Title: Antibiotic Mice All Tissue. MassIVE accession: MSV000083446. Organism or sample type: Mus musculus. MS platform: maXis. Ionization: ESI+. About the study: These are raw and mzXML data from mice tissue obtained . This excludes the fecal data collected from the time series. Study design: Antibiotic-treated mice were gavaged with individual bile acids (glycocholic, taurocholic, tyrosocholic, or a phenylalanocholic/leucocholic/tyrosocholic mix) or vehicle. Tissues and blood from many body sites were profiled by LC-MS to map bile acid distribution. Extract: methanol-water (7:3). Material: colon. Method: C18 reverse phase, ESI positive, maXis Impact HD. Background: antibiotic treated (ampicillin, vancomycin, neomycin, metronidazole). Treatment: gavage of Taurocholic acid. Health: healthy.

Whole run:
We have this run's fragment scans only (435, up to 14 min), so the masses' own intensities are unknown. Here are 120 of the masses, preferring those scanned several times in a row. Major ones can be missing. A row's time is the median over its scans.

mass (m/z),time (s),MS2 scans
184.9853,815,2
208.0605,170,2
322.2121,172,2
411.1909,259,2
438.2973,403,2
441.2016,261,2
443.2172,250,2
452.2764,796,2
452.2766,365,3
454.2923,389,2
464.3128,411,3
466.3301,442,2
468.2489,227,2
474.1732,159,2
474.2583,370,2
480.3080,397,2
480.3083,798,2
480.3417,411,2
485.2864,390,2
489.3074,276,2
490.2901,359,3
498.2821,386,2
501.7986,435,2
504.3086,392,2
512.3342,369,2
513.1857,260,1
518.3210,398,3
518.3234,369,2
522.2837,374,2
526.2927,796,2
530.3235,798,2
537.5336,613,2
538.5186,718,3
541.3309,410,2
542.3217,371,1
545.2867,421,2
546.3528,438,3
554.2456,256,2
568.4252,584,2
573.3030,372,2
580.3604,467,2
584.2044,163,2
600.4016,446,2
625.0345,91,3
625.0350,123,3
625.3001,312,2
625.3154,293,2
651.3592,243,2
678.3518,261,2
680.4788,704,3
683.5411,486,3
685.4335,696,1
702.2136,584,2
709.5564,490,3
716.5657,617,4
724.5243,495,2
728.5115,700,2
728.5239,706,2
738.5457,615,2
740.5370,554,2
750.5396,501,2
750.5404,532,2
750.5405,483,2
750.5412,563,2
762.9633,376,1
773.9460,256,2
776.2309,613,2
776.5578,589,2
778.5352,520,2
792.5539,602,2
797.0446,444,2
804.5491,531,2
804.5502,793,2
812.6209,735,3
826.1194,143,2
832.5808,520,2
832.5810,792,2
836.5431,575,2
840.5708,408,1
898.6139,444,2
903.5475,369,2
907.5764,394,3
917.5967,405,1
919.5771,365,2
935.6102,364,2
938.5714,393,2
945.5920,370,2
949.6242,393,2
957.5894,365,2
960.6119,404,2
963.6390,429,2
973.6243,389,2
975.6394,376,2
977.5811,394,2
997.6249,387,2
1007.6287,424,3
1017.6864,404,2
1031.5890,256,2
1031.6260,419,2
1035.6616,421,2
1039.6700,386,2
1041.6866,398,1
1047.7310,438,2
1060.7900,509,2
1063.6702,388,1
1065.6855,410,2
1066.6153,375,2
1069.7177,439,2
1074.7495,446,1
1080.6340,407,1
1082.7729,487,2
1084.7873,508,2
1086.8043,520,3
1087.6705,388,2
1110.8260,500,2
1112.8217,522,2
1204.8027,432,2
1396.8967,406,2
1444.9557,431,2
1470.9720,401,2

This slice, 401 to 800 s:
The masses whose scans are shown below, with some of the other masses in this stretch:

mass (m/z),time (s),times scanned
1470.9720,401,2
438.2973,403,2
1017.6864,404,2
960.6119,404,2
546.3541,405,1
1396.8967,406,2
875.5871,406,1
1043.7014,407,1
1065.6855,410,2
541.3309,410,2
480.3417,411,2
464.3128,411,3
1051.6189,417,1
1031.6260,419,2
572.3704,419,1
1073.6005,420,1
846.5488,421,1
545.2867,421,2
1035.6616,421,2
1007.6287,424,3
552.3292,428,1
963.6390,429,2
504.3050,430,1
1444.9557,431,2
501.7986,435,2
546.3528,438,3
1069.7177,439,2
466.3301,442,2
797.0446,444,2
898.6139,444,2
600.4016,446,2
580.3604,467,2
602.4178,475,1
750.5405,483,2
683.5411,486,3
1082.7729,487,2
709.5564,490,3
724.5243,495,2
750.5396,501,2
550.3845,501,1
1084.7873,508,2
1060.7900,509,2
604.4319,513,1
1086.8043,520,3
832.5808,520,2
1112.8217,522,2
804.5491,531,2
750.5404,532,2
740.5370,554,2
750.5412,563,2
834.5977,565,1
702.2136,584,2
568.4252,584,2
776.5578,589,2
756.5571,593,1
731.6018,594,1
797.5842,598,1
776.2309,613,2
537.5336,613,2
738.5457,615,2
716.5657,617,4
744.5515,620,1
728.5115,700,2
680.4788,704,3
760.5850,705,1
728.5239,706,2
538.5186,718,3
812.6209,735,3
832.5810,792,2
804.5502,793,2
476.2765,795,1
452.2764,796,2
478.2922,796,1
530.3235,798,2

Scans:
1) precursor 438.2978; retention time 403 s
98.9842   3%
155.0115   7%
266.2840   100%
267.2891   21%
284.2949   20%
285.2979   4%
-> C21H44NO6P, seen as [M+H]+: LPE O-16:1. Double-bond position and branching are not determined.
Annotated peaks: 98.9842 H4O4P+ | 266.2840 C18H36N+ loss of C3H9O6P | 284.2949 C18H38NO+ loss of C3H7O5P

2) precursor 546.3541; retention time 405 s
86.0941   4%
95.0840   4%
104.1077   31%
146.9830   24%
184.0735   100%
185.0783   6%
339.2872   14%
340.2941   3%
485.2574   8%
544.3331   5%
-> Likely formula C28H52NO7P ([M+H]+, ion C28H53NO7P+). This scan alone may not settle the call.
Annotated peaks: 104.1077 C5H14NO+

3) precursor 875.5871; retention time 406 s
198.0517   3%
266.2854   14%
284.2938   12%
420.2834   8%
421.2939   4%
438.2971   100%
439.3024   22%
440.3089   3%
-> Elutes with scan 1, and together they fit one molecule, C21H44NO6P, as [M+H]+ there and [2M+H]+ here. That would make the ion C42H89N2O12P2+.
Annotated peaks: 284.2938 C18H38NO+ | 438.2971 C21H45NO6P+

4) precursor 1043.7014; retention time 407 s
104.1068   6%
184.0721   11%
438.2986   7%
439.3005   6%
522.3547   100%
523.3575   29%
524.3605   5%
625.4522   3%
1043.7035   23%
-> Composition C52H105N2O14P2+; not identified further. Much of the strong signal is not assigned to this ion.

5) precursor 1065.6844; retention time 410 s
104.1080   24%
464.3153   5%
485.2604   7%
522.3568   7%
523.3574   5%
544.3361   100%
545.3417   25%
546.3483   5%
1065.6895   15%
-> Composition C52H104N2NaO14P2+; not identified further. Much of the strong signal is not assigned to this ion.

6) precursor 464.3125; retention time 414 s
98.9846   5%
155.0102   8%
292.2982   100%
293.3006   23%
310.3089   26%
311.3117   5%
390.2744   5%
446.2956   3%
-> Composition C23H47NO6P+; not identified further.

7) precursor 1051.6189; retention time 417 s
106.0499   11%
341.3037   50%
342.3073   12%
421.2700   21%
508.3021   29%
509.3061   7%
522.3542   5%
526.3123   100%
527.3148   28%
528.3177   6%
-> Composition C48H97N2O18P2+; not identified further. Much of the strong signal is not assigned to this ion.

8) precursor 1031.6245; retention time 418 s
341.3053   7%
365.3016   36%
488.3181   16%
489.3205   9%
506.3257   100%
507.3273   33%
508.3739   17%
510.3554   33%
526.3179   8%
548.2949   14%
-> Best ion formula, uncertain: C47H98N2NaO16P2+. Another ion of the same compound would help confirm this.
Annotated peaks: 506.3257 C32H44NO4+

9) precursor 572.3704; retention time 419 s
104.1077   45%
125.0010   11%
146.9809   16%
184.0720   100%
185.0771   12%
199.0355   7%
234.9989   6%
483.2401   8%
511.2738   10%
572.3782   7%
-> Best ion formula, uncertain: C30H55NO7P+. This scan alone may not settle the call.
Annotated peaks: 104.1077 C5H14NO+ | 199.0355 C5H12O6P+
Ranked candidates for C30H54NO7P [M+H]+: CCCCCCCCCCCCCCc1ccc(OCC(COP(=O)([O-])OCC[N+](C)(C)C)OC(C)=O)cc1 (0.07) | other (0.93)

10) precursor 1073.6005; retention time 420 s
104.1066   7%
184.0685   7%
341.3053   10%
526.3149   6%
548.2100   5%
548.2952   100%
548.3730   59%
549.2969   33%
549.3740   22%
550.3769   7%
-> Best ion formula, uncertain: C48H96N2NaO18P2+. This scan alone may not settle the call. Much of the strong signal is not assigned to this ion.

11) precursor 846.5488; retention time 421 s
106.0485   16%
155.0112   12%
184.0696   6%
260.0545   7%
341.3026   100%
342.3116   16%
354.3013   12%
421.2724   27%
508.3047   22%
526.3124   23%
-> Best ion formula, uncertain: C44H81NO12P+.

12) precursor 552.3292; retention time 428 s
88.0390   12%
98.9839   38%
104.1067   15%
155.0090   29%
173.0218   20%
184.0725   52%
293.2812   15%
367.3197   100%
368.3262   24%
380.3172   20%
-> A weak lead: LPS 20:1, C26H50NO9P, [M+H]+. This scan alone may not settle the call.
Annotated peaks: 88.0390 C3H6NO2+ | 98.9839 H4O4P+ | 104.1067 C5H14NO+ | 367.3197 C23H43O3+ loss of C3H8NO6P

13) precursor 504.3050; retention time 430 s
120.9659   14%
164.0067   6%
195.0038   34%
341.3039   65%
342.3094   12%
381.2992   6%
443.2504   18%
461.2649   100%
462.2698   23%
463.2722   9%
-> Likely the lipid LPE 18:0 (C23H48NO7P, [M+Na]+). This scan alone may not settle the call.
Annotated peaks: 341.3039 C21H41O3+ loss of C2H7NNaO4P | 461.2649 C21H43NaO7P+ loss of C2H5N

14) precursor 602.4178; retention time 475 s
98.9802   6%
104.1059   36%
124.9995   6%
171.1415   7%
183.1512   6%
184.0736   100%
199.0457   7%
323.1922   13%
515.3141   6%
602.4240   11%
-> lysophosphatidylcholine; LPC 24:3; C32H60NO7P; [M+H]+.
Annotated peaks: 124.9995 C2H6O4P+ | 515.3141 C27H48O7P+ loss of C5H13N | 602.4240 precursor

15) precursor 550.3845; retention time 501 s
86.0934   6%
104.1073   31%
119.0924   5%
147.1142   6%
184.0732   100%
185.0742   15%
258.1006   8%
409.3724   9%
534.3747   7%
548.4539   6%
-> Composition C28H57NO7P+; not identified further.
Annotated peaks: 104.1073 C5H14NO+

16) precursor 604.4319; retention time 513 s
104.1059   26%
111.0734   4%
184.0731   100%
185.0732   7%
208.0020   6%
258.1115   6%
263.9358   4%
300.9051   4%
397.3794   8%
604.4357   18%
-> Fragments are those of a lysophosphatidylcholine. Mass fits LPC 24:2, C32H62NO7P, as [M+H]+.
Annotated peaks: 104.1059 C5H14NO+ | 258.1115 C15H16NO3+ | 604.4357 precursor

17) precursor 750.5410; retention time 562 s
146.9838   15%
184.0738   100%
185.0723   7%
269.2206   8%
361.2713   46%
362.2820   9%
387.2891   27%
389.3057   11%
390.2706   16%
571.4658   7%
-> Composition C43H77NO7P+; not identified further.
Annotated peaks: 146.9838 C4H4O4P+ | 362.2820 C19H41NO3P+ | 387.2891 C25H39O3+ | 389.3057 C25H41O3+

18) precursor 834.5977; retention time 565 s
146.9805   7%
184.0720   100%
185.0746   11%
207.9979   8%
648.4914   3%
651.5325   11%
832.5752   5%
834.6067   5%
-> Composition C48H85NO8P+; not identified further.

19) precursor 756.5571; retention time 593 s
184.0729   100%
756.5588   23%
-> Likely formula C42H78NO8P ([M+H]+, ion C42H79NO8P+).

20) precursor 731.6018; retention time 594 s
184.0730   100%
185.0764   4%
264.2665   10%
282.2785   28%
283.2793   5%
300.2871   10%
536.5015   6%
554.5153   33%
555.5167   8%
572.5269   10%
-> Composition C41H84N2O6P+; not identified further. Class: Sphingolipids.
Annotated peaks: 282.2785 C18H36NO+ | 536.5015 C34H66NO3+ loss of C7H18NO3P

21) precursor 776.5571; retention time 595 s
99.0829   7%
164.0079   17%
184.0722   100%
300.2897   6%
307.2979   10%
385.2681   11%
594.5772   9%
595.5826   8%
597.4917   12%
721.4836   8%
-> Best ion formula, uncertain: C45H79NO7P+.
Annotated peaks: 300.2897 C18H38NO2+ | 595.5826 C42H75O+ loss of C3H4NO6P | 597.4917 C42H63NO+•

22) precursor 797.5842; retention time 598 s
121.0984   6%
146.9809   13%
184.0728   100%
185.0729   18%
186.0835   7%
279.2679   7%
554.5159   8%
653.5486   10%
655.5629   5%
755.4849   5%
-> Best ion formula, uncertain: C45H83NO8P+. The selected precursor is its M+1 isotope peak.

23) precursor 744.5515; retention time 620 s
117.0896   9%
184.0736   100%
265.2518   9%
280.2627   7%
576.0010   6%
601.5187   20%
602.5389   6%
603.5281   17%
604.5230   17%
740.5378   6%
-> Composition C41H79NO8P+; not identified further.
Annotated peaks: 265.2518 C18H33O+ | 280.2627 C18H34NO+ | 601.5187 C39H69O4+

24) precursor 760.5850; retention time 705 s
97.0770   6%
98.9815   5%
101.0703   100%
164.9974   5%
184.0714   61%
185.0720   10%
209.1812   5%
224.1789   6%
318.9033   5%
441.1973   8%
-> Composition C42H83NO8P+; not identified further. This scan alone may not settle the call. Much of the strong signal is not assigned to this ion.

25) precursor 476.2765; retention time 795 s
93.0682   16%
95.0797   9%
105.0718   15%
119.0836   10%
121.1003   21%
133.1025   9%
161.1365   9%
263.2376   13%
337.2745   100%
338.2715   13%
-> A weak lead: LPE 18:3, C23H42NO7P, [M+H]+.
Annotated peaks: 121.1003 C9H13+ | 263.2376 C18H31O+

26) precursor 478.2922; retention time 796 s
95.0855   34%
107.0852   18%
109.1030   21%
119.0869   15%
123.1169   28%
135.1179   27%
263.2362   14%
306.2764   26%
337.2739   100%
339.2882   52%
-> Composition C23H45NO7P+; not identified further.
Annotated peaks: 95.0855 C7H11+ | 107.0852 C8H11+ | 123.1169 C9H15+ | 263.2362 C18H31O+ | 337.2739 C21H37O3+ loss of C2H8NO4P | 339.2882 C21H39O3+ loss of C2H6NO4P

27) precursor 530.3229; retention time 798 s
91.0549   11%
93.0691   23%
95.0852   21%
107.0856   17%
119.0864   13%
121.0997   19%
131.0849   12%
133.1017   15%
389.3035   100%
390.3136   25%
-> lysophosphatidylethanolamine; LPE 22:4; C27H48NO7P; [M+H]+.
Annotated peaks: 91.0549 C7H7+ | 93.0691 C7H9+ | 95.0852 C7H11+ | 107.0856 C8H11+ | 131.0849 C10H11+ | 133.1017 C10H13+ | 389.3035 C25H41O3+ loss of C2H8NO4P | 390.3136 C21H45NO3P+ loss of C6H4O4

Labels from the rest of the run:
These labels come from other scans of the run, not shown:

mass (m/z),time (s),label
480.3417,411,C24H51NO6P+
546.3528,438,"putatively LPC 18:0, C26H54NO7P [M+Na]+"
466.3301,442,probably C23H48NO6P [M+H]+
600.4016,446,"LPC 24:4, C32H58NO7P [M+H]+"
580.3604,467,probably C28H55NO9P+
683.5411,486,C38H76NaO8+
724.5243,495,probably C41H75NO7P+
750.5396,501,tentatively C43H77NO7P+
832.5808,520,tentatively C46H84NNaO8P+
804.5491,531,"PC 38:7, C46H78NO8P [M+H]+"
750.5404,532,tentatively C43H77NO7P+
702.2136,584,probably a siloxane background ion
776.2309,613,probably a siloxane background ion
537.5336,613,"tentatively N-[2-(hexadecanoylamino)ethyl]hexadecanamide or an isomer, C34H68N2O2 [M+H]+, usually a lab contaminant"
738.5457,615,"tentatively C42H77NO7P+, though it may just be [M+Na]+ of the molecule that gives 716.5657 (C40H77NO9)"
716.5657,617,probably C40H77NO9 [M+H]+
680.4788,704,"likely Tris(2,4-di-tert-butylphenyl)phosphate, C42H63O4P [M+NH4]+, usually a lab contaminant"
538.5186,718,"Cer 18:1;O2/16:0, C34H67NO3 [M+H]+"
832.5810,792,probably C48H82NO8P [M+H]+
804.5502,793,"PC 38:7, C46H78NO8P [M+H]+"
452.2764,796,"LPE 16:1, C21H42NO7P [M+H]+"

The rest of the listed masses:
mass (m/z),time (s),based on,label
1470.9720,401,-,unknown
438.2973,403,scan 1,"putatively LPE O-16:1, C21H44NO6P [M+H]+"
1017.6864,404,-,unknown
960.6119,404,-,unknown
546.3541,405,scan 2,probably C28H52NO7P [M+H]+
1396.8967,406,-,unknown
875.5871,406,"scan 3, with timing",probably [2M+H]+ of the molecule that gives 438.2973 (putatively LPE O-16:1)
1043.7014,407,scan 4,probably C52H105N2O14P2+ (the spectrum may be mixed)
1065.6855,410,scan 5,probably C52H104N2NaO14P2+ (the spectrum may be mixed)
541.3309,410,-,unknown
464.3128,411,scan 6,probably C23H47NO6P+
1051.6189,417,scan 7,probably C48H97N2O18P2+ (the spectrum may be mixed)
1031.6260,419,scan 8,tentatively C47H98N2NaO16P2+
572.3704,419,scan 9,tentatively C30H55NO7P+
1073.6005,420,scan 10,tentatively C48H96N2NaO18P2+ (the spectrum may be mixed)
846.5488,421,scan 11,tentatively C44H81NO12P+
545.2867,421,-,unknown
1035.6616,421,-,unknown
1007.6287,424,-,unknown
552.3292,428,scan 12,"tentatively LPS 20:1, C26H50NO9P [M+H]+"
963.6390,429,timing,probably [2M+H]+ of the molecule that gives 504.3050 (likely LPE 18:0)
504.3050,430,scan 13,"likely LPE 18:0, C23H48NO7P [M+Na]+"
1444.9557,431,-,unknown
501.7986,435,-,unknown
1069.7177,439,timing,probably [2M+Na]+ of the molecule that gives 546.3528 (putatively LPC 18:0)
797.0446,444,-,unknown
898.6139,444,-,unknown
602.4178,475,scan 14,"LPC 24:3, C32H60NO7P [M+H]+"
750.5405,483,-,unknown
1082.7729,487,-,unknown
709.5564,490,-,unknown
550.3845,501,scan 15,C28H57NO7P+
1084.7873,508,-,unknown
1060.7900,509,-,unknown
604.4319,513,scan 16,"LPC 24:2, C32H62NO7P [M+H]+"
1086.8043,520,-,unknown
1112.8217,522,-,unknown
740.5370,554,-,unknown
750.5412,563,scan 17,C43H77NO7P+
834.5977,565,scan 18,C48H85NO8P+
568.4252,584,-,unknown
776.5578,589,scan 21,tentatively C45H79NO7P+
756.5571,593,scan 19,probably C42H78NO8P [M+H]+
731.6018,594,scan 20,C41H84N2O6P+
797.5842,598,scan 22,perhaps an isotope peak of C45H83NO8P+
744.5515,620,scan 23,C41H79NO8P+
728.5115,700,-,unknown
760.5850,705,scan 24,probably C42H83NO8P+ (the spectrum may be mixed)
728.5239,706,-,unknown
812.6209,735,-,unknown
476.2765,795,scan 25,"tentatively LPE 18:3, C23H42NO7P [M+H]+"
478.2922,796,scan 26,C23H45NO7P+
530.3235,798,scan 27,"LPE 22:4, C27H48NO7P [M+H]+"

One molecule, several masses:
- At 403 s, 2 masses probably come from one molecule, putatively LPE O-16:1 (C21H44NO6P): 438.2973 [M+H]+ and 875.5871 [2M+H]+.
- At 430 s, 2 masses probably come from one molecule, likely LPE 18:0 (C23H48NO7P): 504.3050 [M+Na]+ and 963.6390 [2M+H]+.
- At 438 s, 2 masses probably come from one molecule, putatively LPC 18:0 (C26H54NO7P): 546.3528 [M+Na]+ and 1069.7177 [2M+Na]+.